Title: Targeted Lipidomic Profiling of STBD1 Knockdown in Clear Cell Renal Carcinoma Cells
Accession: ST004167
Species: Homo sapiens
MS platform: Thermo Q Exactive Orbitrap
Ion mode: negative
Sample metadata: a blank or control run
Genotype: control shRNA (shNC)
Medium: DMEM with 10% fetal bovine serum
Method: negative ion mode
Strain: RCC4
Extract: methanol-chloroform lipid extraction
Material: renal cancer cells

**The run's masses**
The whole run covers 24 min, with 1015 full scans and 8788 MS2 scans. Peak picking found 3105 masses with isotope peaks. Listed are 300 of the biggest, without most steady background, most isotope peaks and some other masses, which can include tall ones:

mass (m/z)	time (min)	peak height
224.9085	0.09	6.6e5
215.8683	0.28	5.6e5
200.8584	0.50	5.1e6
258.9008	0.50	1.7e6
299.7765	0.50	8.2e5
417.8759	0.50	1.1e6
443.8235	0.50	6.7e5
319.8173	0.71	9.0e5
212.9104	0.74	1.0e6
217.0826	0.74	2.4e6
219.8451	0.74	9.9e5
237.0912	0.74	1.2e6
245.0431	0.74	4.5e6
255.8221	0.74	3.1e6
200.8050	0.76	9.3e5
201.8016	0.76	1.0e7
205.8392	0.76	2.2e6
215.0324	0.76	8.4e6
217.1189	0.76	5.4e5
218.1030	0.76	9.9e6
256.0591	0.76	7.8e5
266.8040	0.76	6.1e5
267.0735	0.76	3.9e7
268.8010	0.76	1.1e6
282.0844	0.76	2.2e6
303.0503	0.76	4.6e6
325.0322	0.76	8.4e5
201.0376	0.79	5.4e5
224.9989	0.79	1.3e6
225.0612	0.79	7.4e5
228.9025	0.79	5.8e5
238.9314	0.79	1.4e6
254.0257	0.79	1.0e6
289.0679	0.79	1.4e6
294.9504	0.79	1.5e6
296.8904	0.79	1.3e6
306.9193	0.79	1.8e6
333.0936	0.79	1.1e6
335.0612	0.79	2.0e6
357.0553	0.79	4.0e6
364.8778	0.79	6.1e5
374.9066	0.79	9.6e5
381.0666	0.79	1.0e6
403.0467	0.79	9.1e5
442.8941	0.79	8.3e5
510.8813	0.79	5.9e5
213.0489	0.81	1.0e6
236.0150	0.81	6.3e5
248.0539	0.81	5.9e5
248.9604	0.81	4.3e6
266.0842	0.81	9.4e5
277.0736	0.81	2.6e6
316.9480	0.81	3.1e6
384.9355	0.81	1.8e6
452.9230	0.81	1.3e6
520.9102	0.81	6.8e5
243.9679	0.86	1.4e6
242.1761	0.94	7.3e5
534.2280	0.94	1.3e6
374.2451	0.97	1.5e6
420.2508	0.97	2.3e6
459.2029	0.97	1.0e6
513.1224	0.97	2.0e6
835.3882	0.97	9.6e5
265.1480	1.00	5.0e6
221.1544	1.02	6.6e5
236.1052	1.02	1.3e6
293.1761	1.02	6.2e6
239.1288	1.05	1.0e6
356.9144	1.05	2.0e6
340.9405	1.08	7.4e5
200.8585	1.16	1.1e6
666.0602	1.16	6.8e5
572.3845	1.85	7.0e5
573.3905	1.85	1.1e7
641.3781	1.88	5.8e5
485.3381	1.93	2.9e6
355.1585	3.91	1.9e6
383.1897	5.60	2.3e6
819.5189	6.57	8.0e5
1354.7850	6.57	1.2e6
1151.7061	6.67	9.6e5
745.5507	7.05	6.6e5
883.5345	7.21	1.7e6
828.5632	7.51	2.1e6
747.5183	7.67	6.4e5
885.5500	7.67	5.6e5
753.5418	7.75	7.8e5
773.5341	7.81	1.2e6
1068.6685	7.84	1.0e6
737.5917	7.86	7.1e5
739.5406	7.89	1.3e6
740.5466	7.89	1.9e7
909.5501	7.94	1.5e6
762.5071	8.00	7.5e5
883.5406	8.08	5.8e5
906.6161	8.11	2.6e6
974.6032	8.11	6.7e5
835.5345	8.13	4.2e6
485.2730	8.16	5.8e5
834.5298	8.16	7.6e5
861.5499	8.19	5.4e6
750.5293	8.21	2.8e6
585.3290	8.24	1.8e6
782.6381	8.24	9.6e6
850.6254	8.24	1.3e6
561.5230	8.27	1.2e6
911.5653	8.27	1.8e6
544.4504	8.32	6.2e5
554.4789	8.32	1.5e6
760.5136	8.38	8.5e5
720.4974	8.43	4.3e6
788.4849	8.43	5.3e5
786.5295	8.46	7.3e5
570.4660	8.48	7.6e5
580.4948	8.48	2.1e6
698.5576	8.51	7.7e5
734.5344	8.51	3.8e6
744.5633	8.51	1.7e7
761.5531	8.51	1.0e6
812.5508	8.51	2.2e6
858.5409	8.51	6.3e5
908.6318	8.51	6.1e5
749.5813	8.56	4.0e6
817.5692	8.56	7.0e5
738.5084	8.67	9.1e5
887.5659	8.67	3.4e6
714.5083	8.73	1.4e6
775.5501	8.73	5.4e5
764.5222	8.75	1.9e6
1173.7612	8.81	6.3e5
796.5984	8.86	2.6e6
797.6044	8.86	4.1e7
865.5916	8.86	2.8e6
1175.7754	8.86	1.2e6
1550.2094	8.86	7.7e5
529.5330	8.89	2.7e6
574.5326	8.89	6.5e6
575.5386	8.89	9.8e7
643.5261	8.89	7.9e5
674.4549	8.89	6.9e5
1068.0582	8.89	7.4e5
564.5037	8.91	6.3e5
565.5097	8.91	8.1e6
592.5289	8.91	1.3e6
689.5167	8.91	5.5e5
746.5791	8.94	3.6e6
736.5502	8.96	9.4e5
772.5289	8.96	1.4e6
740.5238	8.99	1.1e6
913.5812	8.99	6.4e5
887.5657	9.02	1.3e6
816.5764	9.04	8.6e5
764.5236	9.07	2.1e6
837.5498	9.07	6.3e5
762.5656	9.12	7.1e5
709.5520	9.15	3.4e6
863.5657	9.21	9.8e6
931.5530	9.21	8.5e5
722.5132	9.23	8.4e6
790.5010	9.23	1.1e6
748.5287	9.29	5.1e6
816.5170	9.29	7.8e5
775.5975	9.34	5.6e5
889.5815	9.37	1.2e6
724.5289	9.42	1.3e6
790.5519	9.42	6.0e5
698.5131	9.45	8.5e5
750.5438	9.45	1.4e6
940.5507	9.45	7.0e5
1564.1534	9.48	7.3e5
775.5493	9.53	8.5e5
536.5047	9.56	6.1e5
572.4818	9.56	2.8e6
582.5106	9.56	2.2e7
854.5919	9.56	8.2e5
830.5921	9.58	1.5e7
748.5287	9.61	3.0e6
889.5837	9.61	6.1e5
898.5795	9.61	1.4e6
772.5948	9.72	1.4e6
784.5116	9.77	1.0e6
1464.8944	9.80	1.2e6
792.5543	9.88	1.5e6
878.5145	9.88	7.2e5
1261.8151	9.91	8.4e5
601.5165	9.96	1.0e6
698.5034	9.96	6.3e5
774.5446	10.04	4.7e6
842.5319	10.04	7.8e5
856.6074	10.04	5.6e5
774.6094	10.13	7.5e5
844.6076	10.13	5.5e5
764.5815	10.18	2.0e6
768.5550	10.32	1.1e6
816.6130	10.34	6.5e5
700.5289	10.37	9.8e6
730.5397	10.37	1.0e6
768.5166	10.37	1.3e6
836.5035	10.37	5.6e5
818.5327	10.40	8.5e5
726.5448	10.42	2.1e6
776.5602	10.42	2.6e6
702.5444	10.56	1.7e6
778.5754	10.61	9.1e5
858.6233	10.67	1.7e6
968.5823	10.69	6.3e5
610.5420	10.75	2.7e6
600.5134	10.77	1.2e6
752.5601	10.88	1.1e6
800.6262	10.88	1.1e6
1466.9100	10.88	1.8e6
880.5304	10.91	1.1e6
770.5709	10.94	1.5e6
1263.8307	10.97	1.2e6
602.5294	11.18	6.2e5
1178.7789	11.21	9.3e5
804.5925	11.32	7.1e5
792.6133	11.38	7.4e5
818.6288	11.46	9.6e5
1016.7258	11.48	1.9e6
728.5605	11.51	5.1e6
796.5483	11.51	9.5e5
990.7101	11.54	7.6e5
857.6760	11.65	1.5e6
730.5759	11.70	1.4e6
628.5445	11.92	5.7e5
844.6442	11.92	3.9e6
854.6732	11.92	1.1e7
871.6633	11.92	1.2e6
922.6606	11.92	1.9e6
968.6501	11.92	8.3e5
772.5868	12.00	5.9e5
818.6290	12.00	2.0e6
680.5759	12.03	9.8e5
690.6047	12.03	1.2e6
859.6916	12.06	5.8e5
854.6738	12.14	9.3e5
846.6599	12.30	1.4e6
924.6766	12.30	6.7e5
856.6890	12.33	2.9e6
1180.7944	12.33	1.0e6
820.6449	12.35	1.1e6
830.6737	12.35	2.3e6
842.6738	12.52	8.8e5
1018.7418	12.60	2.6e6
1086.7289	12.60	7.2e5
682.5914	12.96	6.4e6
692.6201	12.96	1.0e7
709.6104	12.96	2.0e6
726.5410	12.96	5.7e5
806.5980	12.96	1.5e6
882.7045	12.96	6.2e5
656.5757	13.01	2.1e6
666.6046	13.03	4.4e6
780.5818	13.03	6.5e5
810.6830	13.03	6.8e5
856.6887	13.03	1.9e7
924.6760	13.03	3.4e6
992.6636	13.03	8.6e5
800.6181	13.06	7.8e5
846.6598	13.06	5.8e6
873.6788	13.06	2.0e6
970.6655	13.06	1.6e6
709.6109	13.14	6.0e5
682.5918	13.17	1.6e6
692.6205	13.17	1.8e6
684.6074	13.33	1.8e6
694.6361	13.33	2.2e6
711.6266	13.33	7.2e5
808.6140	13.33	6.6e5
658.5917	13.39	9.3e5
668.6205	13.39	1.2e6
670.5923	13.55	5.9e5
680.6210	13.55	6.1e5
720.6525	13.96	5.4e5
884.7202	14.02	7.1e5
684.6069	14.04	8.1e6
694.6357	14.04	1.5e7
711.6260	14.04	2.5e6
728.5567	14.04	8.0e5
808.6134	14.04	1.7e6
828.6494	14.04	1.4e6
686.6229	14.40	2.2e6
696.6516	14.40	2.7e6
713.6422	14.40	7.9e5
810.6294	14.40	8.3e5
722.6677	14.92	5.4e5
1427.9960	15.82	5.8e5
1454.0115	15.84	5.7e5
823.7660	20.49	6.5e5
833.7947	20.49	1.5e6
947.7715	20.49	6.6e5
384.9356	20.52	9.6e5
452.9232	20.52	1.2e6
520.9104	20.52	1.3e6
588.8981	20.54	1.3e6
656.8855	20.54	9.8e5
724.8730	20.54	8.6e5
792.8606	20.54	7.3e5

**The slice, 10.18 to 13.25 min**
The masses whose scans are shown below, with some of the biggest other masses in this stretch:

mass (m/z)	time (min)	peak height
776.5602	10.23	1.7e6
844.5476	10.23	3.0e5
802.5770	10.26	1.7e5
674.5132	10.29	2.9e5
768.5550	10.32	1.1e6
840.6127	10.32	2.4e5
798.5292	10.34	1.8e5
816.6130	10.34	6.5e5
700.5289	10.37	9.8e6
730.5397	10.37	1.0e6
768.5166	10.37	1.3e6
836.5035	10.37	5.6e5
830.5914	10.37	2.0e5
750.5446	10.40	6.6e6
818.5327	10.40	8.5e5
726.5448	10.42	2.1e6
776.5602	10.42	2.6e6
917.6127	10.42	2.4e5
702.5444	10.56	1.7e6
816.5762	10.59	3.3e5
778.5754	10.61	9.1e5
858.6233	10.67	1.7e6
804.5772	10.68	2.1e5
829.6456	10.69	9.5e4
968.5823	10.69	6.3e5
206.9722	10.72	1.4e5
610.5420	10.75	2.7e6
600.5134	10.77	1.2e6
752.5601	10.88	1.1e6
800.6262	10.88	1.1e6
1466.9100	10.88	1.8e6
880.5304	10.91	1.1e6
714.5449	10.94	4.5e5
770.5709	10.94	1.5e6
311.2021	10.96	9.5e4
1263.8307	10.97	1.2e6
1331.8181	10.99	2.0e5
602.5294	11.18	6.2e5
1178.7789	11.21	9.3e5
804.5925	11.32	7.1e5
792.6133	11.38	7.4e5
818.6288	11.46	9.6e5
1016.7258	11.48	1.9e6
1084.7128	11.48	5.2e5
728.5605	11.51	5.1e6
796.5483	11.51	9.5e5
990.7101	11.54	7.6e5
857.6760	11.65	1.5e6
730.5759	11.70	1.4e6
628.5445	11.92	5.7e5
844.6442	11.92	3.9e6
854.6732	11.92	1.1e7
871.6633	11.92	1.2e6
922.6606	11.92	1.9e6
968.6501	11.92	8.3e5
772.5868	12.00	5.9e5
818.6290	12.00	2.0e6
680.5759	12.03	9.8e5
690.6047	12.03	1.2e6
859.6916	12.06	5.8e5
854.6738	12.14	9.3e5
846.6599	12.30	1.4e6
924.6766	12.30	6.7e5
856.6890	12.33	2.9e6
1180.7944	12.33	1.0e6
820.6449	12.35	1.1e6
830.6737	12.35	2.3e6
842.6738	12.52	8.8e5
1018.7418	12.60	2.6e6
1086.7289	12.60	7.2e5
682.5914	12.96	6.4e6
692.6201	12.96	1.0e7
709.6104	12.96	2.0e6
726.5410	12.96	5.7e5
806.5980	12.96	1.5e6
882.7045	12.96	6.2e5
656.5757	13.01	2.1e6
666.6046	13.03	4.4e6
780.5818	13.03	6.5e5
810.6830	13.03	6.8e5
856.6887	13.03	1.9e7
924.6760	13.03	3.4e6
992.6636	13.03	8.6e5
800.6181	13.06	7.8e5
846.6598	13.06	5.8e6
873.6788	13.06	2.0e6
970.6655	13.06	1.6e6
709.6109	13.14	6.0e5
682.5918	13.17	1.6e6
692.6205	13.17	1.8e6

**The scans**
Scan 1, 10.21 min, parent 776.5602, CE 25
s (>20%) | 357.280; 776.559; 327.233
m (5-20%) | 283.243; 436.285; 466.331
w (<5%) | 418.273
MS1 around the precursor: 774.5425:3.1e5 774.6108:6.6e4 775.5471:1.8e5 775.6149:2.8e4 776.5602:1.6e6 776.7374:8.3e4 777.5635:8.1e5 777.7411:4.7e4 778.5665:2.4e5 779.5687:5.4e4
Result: Ion C45H79NO7P-, likely [M-H]- of C45H80NO7P; structure open. Confidence 0.99.
Peak assignments: 283.243: C21H31-; 327.233: C22H31O2-; 357.280: C24H37O2-; 418.273: C21H41NO5P-; 436.285: C21H43NO6P-; 466.331: C23H49NO6P-; 776.559: C45H79NO7P- precursor

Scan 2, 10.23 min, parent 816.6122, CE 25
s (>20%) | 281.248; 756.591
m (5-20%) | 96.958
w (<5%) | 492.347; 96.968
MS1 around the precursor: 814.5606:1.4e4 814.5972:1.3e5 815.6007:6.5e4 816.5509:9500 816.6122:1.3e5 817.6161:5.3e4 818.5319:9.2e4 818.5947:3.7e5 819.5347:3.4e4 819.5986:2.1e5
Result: Ion C45H87NO9P-, likely [M+HCOO]- of C44H86NO7P; structure open. Confidence 0.98. Likely class: Glycerophospholipids.
Peak assignments: 281.248: C18H33O2-; 492.347: C25H51NO6P-; 756.591: C43H83NO7P- (C2H4O2 lost)

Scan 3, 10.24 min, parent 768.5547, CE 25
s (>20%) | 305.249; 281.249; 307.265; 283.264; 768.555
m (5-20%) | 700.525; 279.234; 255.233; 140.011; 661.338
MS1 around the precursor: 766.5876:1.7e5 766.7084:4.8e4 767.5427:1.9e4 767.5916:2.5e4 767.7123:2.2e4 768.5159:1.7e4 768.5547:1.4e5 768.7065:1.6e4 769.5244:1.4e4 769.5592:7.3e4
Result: [M-H]- of PE 38:3, C43H80NO8P (rule-based lipid annotation).
Peak assignments: 140.011: C2H7NO4P-; 255.233: C16H31O2-; 281.249: C18H33O2-; 283.264: C18H35O2-; 305.249: C20H33O2-; 307.265: C20H35O2-; 768.555: C43H79NO8P- precursor

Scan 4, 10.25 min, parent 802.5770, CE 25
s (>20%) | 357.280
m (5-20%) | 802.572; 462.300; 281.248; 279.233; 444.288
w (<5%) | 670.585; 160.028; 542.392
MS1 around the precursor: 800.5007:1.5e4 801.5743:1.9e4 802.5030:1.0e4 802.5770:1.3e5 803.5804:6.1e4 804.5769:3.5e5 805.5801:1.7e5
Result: Ion C47H81NO7P-, likely [M-H]- of C47H82NO7P; structure open. Confidence 0.95.
Peak assignments: 279.233: C18H31O2-; 281.248: C18H33O2-; 357.280: C24H37O2-; 444.288: C23H43NO5P-; 802.572: C47H81NO7P- precursor

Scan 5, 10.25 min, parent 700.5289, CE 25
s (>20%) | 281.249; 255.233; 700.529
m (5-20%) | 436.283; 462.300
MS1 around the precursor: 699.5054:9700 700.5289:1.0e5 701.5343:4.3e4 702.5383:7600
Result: Ion formula C39H75NO7P-; adduct and structure open. Confidence 1.00.
Peak assignments: 255.233: C16H31O2-; 281.249: C18H33O2-; 436.283: C21H43NO6P-; 462.300: C23H45NO6P-; 700.529: C39H75NO7P- precursor

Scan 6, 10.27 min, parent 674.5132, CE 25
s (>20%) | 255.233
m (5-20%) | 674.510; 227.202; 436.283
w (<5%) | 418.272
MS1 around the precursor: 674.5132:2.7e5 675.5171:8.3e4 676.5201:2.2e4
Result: Ion formula C37H73NO7P-; adduct and structure open. Confidence 0.95.
Peak assignments: 227.202: C14H27O2-; 255.233: C16H31O2-; 418.272: C21H41NO5P-; 436.283: C21H43NO6P-; 674.510: C37H73NO7P- precursor

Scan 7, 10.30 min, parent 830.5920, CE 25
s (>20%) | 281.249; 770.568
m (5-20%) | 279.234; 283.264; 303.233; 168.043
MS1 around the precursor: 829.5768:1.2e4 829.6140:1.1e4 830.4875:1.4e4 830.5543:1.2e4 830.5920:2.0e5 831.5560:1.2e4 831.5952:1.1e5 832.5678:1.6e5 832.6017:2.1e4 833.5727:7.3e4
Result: Lipid: PC 18:1_18:1 (C44H84NO8P, [M+HCOO]-).
Peak assignments: 168.043: C4H11NO4P-; 281.249: C18H33O2-; 283.264: C18H35O2-; 303.233: C20H31O2-

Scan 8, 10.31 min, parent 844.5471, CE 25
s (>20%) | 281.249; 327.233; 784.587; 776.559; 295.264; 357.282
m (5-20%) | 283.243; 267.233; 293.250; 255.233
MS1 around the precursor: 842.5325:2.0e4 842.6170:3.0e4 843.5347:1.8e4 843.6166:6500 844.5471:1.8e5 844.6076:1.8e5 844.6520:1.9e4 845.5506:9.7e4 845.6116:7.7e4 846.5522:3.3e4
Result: Elutes with scan 1, and the two masses fit one molecule, C45H80NO7P, as [M-H]- there and [M-H+HCOONa]- here. Lipid PE O-40:6 (C45H80NO7P, [M-H+HCOONa]-); chains and positions are not fixed. This ion alone may not settle the call. Confidence 0.90.
Peak assignments: 255.233: C16H31O2-; 267.233: C17H31O2-; 281.249: C18H33O2-; 283.243: C21H31-; 295.264: C19H35O2-; 327.233: C22H31O2-

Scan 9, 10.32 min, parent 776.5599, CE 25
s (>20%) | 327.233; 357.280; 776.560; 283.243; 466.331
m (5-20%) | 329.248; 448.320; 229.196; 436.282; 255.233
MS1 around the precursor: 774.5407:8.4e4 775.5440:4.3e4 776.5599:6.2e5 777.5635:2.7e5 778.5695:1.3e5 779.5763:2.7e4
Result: Ion formula C45H79NO7P-; adduct and structure open. Confidence 0.99. Likely class: Glycerophospholipids.
Peak assignments: 229.196: C17H25-; 255.233: C16H31O2-; 283.243: C21H31-; 327.233: C22H31O2-; 329.248: C22H33O2-; 357.280: C24H37O2-; 448.320: C23H47NO5P-; 776.560: C45H79NO7P- precursor

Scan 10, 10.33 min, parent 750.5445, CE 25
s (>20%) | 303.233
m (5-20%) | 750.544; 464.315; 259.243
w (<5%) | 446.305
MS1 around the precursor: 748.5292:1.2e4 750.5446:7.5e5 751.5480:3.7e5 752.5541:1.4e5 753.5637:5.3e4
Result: Ion formula C43H77NO7P-; adduct and structure open. Confidence 1.00. Likely class: Glycerophospholipids.
Peak assignments: 259.243: C19H31-; 303.233: C20H31O2-; 446.305: C23H45NO5P-; 464.315: C23H47NO6P-; 750.544: C43H77NO7P- precursor

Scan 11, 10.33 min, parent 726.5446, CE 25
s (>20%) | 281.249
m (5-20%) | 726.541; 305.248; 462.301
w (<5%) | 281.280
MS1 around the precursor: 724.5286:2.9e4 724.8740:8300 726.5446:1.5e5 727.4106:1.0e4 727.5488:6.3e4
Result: Lipid PE O-36:3 (C41H78NO7P, [M-H]-); chains and positions are not fixed. Confidence 0.95.
Peak assignments: 281.249: C18H33O2-; 305.248: C20H33O2-; 726.541: C41H77NO7P- precursor

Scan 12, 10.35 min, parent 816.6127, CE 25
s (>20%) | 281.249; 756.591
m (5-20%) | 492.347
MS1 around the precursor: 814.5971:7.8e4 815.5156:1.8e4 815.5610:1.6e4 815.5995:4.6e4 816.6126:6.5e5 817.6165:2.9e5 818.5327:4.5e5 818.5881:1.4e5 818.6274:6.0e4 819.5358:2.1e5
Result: Ion C45H87NO9P-, likely [M+HCOO]- of C44H86NO7P; structure open. Confidence 0.98.
Peak assignments: 281.249: C18H33O2-; 492.347: C25H51NO6P-; 756.591: C43H83NO7P- (C2H4O2 lost)

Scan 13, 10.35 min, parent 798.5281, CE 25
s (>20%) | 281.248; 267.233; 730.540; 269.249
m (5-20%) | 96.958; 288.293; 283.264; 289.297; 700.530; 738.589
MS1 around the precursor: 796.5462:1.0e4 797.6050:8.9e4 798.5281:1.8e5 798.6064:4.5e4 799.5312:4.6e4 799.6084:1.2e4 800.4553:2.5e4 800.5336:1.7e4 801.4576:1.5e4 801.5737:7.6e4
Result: A weak lead: PE 35:1, C40H78NO8P, [M-H+HCOONa]-. This ion alone may not settle the call. Confidence 0.66.
Peak assignments: 267.233: C17H31O2-; 269.249: C17H33O2-; 281.248: C18H33O2-; 283.264: C18H35O2-; 700.530: C39H75NO7P- (C2H3NaO3 lost); 730.540: C40H77NO8P- (CHNaO2 lost)

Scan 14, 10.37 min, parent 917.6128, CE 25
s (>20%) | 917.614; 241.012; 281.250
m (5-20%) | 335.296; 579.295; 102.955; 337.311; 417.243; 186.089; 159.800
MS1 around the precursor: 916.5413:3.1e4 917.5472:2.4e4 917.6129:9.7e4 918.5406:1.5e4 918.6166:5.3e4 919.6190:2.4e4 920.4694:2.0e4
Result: Ion formula C49H90O13P-; adduct and structure open. Confidence 0.95. Likely class: Glycerophospholipids.
Peak assignments: 241.012: C6H10O8P-; 335.296: C22H39O2-; 337.311: C22H41O2-; 417.243: C28H33O3-; 579.295: C27H48O11P-; 917.614: C49H90O13P- precursor

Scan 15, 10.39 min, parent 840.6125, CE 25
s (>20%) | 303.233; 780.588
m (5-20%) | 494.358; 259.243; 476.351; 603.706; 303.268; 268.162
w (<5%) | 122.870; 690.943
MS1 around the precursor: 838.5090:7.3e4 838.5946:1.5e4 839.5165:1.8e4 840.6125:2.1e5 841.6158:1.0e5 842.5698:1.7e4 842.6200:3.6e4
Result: Ion C47H87NO9P-, likely [M+HCOO]- of C46H86NO7P; structure open. Confidence 0.98. Likely class: Glycerophospholipids.
Peak assignments: 259.243: C19H31-; 303.233: C20H31O2-; 476.351: C25H51NO5P-

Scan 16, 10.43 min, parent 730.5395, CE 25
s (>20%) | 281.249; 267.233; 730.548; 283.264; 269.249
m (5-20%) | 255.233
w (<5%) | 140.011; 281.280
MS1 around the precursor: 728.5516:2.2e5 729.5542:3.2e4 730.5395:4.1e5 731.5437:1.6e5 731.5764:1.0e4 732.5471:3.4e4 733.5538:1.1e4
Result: Comes out with scan 13, and together they fit one molecule, C40H78NO8P, as [M-H+HCOONa]- there and [M-H]- here. Fragments are those of a phosphatidylethanolamine. Mass fits PE 35:1, C40H78NO8P, as [M-H]-. Only the total of carbons and double bonds is known.
Peak assignments: 140.011: C2H7NO4P-; 255.233: C16H31O2-; 267.233: C17H31O2-; 269.249: C17H33O2-; 281.249: C18H33O2-; 283.264: C18H35O2-; 730.548: C40H77NO8P- precursor

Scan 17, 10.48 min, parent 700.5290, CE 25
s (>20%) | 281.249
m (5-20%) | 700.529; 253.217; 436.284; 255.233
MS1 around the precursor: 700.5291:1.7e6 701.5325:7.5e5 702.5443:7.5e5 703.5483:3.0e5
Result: Ion formula C39H75NO7P-; adduct and structure open. Confidence 1.00.
Peak assignments: 253.217: C16H29O2-; 255.233: C16H31O2-; 281.249: C18H33O2-; 436.284: C21H43NO6P-; 700.529: C39H75NO7P- precursor

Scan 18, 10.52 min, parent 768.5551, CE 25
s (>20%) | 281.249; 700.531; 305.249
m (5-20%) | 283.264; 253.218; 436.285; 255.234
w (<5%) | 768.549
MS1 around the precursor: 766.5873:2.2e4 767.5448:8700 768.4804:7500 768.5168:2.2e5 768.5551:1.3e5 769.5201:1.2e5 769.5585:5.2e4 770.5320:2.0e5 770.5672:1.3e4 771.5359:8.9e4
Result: Ion C43H79NO8P-, likely [M-H]- of C43H80NO8P; structure open. Confidence 0.92. Likely class: Glycerophospholipids.
Peak assignments: 253.218: C16H29O2-; 255.234: C16H31O2-; 281.249: C18H33O2-; 283.264: C18H35O2-; 305.249: C20H33O2-; 768.549: C43H79NO8P- precursor

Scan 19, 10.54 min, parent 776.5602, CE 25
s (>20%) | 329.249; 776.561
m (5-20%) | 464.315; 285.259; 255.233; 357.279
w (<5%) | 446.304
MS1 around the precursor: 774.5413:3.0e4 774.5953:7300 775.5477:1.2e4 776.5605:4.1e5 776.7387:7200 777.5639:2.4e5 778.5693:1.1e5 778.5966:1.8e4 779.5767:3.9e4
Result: Ion C45H79NO7P-, likely [M-H]- of C45H80NO7P; structure open. Confidence 0.97. Likely class: Glycerophospholipids.
Peak assignments: 255.233: C16H31O2-; 285.259: C21H33-; 329.249: C22H33O2-; 357.279: C24H37O2-; 446.304: C23H45NO5P-; 464.315: C23H47NO6P-; 776.561: C45H79NO7P- precursor

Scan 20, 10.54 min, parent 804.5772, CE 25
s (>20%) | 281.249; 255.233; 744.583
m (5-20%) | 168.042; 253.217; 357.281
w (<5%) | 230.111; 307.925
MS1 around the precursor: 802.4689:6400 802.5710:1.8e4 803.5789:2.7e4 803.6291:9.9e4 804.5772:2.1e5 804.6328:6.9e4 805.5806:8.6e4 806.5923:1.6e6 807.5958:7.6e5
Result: Lipid PC 34:1 (C42H82NO8P, [M+HCOO]-); chains and positions are not fixed. Confidence 0.95.
Peak assignments: 168.042: C4H11NO4P-; 253.217: C16H29O2-; 255.233: C16H31O2-; 281.249: C18H33O2-; 357.281: C24H37O2-

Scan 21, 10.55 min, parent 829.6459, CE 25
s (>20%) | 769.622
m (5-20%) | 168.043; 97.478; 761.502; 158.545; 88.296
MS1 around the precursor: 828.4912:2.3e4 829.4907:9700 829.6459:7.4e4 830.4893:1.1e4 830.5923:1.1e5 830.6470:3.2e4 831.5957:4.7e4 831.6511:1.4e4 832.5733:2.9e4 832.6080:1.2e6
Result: Probably SM 40:2;O2, C45H89N2O6P, as [M+HCOO]-. This scan alone may not settle the call. Confidence 0.85.
Peak assignments: 168.043: C4H11NO4P-; 769.622: C44H86N2O6P- (C2H4O2 lost)

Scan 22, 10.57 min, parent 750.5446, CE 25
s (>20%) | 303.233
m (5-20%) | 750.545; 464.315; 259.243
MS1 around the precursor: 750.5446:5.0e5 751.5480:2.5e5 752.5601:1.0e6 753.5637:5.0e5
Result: Lipid PE O-38:5 (C43H78NO7P, [M-H]-); chains and positions are not fixed. Confidence 0.90.
Peak assignments: 259.243: C19H31-; 303.233: C20H31O2-; 464.315: C23H47NO6P-; 750.545: C43H77NO7P- precursor

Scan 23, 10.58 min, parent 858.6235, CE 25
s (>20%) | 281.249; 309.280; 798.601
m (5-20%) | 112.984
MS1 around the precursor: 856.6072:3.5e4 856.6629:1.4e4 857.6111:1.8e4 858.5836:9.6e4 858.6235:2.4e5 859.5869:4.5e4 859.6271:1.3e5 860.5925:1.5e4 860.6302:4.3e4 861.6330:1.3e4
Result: [M+HCOO]- of PC 18:1_20:1, C46H88NO8P (rule-based lipid annotation). Chain lengths come from the fragments; sn-positions and double-bond positions are open.
Peak assignments: 281.249: C18H33O2-; 309.280: C20H37O2-; 798.601: C45H85NO8P- (C2H4O2 lost)

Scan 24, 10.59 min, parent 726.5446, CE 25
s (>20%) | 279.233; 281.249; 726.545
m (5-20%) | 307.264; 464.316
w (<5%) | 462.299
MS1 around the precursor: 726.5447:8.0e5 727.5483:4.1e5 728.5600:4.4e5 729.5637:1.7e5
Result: Ion formula C41H77NO7P-; adduct and structure open. Confidence 0.99.
Peak assignments: 279.233: C18H31O2-; 281.249: C18H33O2-; 307.264: C20H35O2-; 462.299: C23H45NO6P-; 726.545: C41H77NO7P- precursor

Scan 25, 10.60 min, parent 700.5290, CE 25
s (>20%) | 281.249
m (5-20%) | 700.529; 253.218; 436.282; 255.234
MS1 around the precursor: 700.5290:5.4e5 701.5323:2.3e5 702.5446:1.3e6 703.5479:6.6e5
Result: Ion C39H75NO7P-, likely [M-H]- of C39H76NO7P; structure open. Confidence 0.97. Likely class: Glycerophospholipids.
Peak assignments: 253.218: C16H29O2-; 281.249: C18H33O2-; 436.282: C21H43NO6P-; 700.529: C39H75NO7P- precursor

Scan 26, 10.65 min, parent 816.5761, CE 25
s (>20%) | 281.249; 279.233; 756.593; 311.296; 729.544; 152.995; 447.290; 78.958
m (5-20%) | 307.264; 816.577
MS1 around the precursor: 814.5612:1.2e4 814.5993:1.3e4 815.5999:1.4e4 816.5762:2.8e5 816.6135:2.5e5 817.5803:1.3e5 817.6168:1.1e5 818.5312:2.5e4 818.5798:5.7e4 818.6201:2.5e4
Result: Lipid: PS 18:1_20:0 (C44H84NO10P, [M-H]-). Double-bond positions are not determined.
Peak assignments: 279.233: C18H31O2-; 281.249: C18H33O2-; 307.264: C20H35O2-; 311.296: C20H39O2-; 447.290: C30H39O3-; 729.544: C41H78O8P- (C3H5NO2 lost); 816.577: C44H83NO10P- precursor

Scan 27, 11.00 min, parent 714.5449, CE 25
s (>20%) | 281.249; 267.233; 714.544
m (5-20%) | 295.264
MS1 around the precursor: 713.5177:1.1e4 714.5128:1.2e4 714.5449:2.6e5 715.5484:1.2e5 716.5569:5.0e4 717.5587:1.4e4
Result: Ion C40H77NO7P-, likely [M-H]- of C40H78NO7P; structure open. Confidence 0.99. Likely class: Glycerophospholipids.
Peak assignments: 267.233: C17H31O2-; 281.249: C18H33O2-; 295.264: C19H35O2-; 714.544: C40H77NO7P- precursor

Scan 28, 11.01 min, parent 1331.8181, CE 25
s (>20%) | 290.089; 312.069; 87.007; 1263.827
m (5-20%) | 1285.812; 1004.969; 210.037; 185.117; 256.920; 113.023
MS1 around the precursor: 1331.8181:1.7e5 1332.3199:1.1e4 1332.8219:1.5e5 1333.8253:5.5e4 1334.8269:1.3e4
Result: Ion formula C66H120N2NaO23-; adduct and structure open. This ion alone may not settle the call. Confidence 0.91.
Peak assignments: 87.007: CH4NaO3-; 185.117: C10H17O3-; 290.089: C11H16NO8-; 1285.812: C65H118N2NaO21- (CH2O2 lost)

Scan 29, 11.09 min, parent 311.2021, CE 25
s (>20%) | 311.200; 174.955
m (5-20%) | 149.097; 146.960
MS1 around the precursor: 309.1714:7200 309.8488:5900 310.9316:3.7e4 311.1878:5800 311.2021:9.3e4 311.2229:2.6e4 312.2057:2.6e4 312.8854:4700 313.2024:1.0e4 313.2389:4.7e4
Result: Ion formula probably C21H27O2-.

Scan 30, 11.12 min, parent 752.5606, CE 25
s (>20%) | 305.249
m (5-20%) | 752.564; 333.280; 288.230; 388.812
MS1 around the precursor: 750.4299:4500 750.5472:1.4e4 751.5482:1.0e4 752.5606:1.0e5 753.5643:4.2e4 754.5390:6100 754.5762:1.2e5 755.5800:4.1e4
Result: Probably PE O-38:4, C43H80NO7P, as [M-H]-. Confidence 0.87.
Peak assignments: 305.249: C20H33O2-; 333.280: C22H37O2-; 752.564: C43H79NO7P- precursor

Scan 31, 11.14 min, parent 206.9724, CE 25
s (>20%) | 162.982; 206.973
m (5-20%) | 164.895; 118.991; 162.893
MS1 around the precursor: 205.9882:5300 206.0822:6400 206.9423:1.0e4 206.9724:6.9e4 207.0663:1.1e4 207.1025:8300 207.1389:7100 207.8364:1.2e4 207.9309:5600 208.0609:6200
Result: Reads as inorganic or metal-containing ion. Confidence 0.80.

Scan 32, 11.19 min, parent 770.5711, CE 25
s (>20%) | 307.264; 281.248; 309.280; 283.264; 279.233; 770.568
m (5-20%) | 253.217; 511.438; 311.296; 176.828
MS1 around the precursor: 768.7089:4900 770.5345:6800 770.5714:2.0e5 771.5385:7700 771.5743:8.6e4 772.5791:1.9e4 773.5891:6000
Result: [M-H]- of PE 38:2, C43H82NO8P (rule-based lipid annotation).
Peak assignments: 253.217: C16H29O2-; 279.233: C18H31O2-; 281.248: C18H33O2-; 283.264: C18H35O2-; 307.264: C20H35O2-; 309.280: C20H37O2-; 311.296: C20H39O2-; 511.438: C31H59O5-; 770.568: C43H81NO8P- precursor

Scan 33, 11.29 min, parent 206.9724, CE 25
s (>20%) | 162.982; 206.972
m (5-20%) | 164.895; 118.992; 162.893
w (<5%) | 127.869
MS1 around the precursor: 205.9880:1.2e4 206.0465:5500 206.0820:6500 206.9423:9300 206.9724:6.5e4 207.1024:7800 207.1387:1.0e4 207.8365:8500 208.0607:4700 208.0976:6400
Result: Reads as inorganic or metal-containing ion. Confidence 0.80.

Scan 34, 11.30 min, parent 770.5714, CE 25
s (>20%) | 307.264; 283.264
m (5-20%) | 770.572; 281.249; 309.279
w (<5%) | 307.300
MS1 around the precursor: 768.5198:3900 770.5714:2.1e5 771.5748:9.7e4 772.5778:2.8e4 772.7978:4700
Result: Level 3: PE 18:0_20:2 | C43H82NO8P | [M-H]-.
Peak assignments: 281.249: C18H33O2-; 283.264: C18H35O2-; 307.264: C20H35O2-; 307.300: C21H39O-; 309.279: C20H37O2-; 770.572: C43H81NO8P- precursor

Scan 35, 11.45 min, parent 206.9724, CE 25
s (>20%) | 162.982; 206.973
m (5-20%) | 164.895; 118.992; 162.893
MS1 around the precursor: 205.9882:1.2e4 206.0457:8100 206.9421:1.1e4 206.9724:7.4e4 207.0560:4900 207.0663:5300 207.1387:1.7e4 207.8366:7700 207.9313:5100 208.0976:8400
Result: Reads as inorganic or metal-containing ion. Confidence 0.80.

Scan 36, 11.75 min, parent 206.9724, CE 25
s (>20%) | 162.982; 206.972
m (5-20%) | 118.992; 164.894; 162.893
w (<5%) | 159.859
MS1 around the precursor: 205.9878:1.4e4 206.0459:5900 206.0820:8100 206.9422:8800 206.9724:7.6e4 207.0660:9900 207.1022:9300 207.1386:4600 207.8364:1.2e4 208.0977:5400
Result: Reads as inorganic or metal-containing ion. Confidence 0.80.

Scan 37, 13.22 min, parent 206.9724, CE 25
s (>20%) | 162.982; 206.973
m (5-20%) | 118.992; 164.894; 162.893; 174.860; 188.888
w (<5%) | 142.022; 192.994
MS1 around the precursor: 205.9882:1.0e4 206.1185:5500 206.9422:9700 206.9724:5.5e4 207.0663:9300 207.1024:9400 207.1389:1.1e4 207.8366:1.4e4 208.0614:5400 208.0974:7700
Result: Reads as inorganic or metal-containing ion. Confidence 0.80.

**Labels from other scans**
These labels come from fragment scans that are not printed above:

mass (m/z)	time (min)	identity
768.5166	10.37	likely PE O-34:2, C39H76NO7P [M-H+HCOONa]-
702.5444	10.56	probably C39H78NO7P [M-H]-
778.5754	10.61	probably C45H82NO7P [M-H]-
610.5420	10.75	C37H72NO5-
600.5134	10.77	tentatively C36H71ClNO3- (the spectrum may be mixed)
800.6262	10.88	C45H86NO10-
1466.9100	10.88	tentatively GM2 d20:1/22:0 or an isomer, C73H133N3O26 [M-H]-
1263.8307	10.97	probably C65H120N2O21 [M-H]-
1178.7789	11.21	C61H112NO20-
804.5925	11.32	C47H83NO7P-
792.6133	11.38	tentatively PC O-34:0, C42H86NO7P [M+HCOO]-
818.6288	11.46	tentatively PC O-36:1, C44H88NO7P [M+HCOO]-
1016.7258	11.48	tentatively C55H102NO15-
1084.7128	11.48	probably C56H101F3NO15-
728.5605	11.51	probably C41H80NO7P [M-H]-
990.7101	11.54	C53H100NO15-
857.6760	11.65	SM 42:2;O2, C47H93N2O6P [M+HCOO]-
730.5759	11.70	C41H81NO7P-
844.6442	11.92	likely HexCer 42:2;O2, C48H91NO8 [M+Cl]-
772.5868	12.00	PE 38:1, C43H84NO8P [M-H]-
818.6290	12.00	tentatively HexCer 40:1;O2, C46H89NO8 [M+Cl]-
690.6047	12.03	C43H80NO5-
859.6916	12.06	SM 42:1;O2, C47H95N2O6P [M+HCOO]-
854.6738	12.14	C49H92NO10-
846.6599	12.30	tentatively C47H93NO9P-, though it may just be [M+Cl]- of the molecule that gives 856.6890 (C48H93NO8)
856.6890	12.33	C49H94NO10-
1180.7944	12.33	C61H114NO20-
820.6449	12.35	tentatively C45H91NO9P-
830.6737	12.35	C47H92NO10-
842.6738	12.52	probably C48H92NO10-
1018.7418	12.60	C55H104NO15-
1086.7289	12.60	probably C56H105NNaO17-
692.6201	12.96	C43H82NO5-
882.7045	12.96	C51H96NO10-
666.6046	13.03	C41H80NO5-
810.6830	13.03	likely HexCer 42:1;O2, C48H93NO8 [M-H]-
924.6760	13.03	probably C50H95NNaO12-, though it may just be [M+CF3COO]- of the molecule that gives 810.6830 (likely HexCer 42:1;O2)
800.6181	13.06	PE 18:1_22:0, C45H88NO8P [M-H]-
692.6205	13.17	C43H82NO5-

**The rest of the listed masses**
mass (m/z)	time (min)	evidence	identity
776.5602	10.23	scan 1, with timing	probably [M-H]- of the molecule that gives 844.5476 (likely PE O-40:6)
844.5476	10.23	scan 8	likely PE O-40:6, C45H80NO7P [M-H+HCOONa]-
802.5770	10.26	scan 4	probably C47H82NO7P [M-H]-
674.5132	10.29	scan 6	C37H73NO7P-
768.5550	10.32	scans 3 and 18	PE 38:3, C43H80NO8P [M-H]-
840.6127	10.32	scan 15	probably C46H86NO7P [M+HCOO]-
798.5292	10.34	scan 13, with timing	probably [M-H+HCOONa]- of the molecule that gives 730.5397 (PE 35:1)
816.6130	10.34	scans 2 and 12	probably C44H86NO7P [M+HCOO]-
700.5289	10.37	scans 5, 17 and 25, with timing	probably [M-H]- of the molecule that gives 768.5166 (likely PE O-34:2)
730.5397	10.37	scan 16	PE 35:1, C40H78NO8P [M-H]-
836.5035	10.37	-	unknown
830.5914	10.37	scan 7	PC 18:1_18:1, C44H84NO8P [M+HCOO]-
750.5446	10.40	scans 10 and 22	PE O-38:5, C43H78NO7P [M-H]-
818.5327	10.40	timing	probably [M-H+HCOONa]- of the molecule that gives 750.5446 (PE O-38:5)
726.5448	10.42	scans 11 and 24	PE O-36:3, C41H78NO7P [M-H]-
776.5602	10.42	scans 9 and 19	probably C45H80NO7P [M-H]-
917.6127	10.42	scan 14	C49H90O13P-
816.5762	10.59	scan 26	PS 18:1_20:0, C44H84NO10P [M-H]-
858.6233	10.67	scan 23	PC 18:1_20:1, C46H88NO8P [M+HCOO]-
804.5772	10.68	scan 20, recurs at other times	PC 34:1, C42H82NO8P [M+HCOO]- (perhaps background, or a peak's tail)
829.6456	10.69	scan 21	likely SM 40:2;O2, C45H89N2O6P [M+HCOO]-
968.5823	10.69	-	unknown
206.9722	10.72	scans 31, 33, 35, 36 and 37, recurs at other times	probably an inorganic or metal-containing ion (perhaps background, or a peak's tail)
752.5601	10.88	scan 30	likely PE O-38:4, C43H80NO7P [M-H]-
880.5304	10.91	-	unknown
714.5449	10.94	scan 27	probably C40H78NO7P [M-H]-
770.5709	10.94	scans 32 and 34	PE 38:2, C43H82NO8P [M-H]-
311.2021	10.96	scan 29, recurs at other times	tentatively C21H27O2- (perhaps background, or a peak's tail)
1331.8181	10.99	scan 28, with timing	probably [M-H+HCOONa]- of the molecule that gives 1263.8307 (C65H120N2O21)
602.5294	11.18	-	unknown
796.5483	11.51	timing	probably [M-H+HCOONa]- of the molecule that gives 728.5605 (C41H80NO7P)
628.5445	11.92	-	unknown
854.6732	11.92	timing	probably [M+HCOO]- of the molecule that gives 844.6442 (likely HexCer 42:2;O2)
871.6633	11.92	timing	probably [M+NO3]- of the molecule that gives 844.6442 (likely HexCer 42:2;O2)
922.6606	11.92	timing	probably [M+CF3COO]- of the molecule that gives 844.6442 (likely HexCer 42:2;O2)
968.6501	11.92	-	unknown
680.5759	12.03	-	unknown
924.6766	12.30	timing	probably [M+HCOO+HCOONa]- of the molecule that gives 856.6890 (C48H93NO8)
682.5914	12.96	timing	probably [M+Cl]- of the molecule that gives 692.6201 (C42H81NO3)
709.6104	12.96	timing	probably [M+NO3]- of the molecule that gives 692.6201 (C42H81NO3)
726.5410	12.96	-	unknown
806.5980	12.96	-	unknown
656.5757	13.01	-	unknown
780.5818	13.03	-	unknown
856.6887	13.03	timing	probably [M+HCOO]- of the molecule that gives 810.6830 (likely HexCer 42:1;O2)
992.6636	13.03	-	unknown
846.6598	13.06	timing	probably [M+Cl]- of the molecule that gives 810.6830 (likely HexCer 42:1;O2)
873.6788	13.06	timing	probably [M+NO3]- of the molecule that gives 810.6830 (likely HexCer 42:1;O2)
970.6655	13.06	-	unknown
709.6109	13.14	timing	probably [M+NO3]- of the molecule that gives 692.6205 (C42H81NO3)
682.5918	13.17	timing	probably [M+Cl]- of the molecule that gives 692.6205 (C42H81NO3)

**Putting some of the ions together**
- At 10.23 min, 2 masses probably come from one molecule, likely PE O-40:6 (C45H80NO7P): 844.5476 [M-H+HCOONa]- and 776.5602 [M-H]-.
- At 10.37 min, 2 masses probably come from one molecule, PE 35:1 (C40H78NO8P): 730.5397 [M-H]- and 798.5292 [M-H+HCOONa]-.
- At 10.37 min, 2 masses probably come from one molecule, likely PE O-34:2 (C39H76NO7P): 768.5166 [M-H+HCOONa]- and 700.5289 [M-H]-.
- At 10.40 min, 2 masses probably come from one molecule, PE O-38:5 (C43H78NO7P): 750.5446 [M-H]- and 818.5327 [M-H+HCOONa]-.
- At 10.97 min, 2 masses probably come from one molecule, C65H120N2O21: 1263.8307 [M-H]- and 1331.8181 [M-H+HCOONa]-.
- At 11.51 min, 2 masses probably come from one molecule, C41H80NO7P: 728.5605 [M-H]- and 796.5483 [M-H+HCOONa]-.
- At 11.92 min, 4 masses probably come from one molecule, likely HexCer 42:2;O2 (C48H91NO8): 844.6442 [M+Cl]-, 854.6732 [M+HCOO]-, 871.6633 [M+NO3]- and 922.6606 [M+CF3COO]-.
- At 12.33 min, 2 masses probably come from one molecule, C48H93NO8: 856.6890 [M+HCOO]- and 924.6766 [M+HCOO+HCOONa]-.
- At 12.96 min, 3 masses probably come from one molecule, C42H81NO3: 692.6201 [M+HCOO]-, 682.5914 [M+Cl]- and 709.6104 [M+NO3]-.
- At 13.03 min, 4 masses probably come from one molecule, likely HexCer 42:1;O2 (C48H93NO8): 810.6830 [M-H]-, 856.6887 [M+HCOO]-, 846.6598 [M+Cl]- and 873.6788 [M+NO3]-.
- At 13.17 min, 3 masses probably come from one molecule, C42H81NO3: 692.6205 [M+HCOO]-, 682.5918 [M+Cl]- and 709.6109 [M+NO3]-.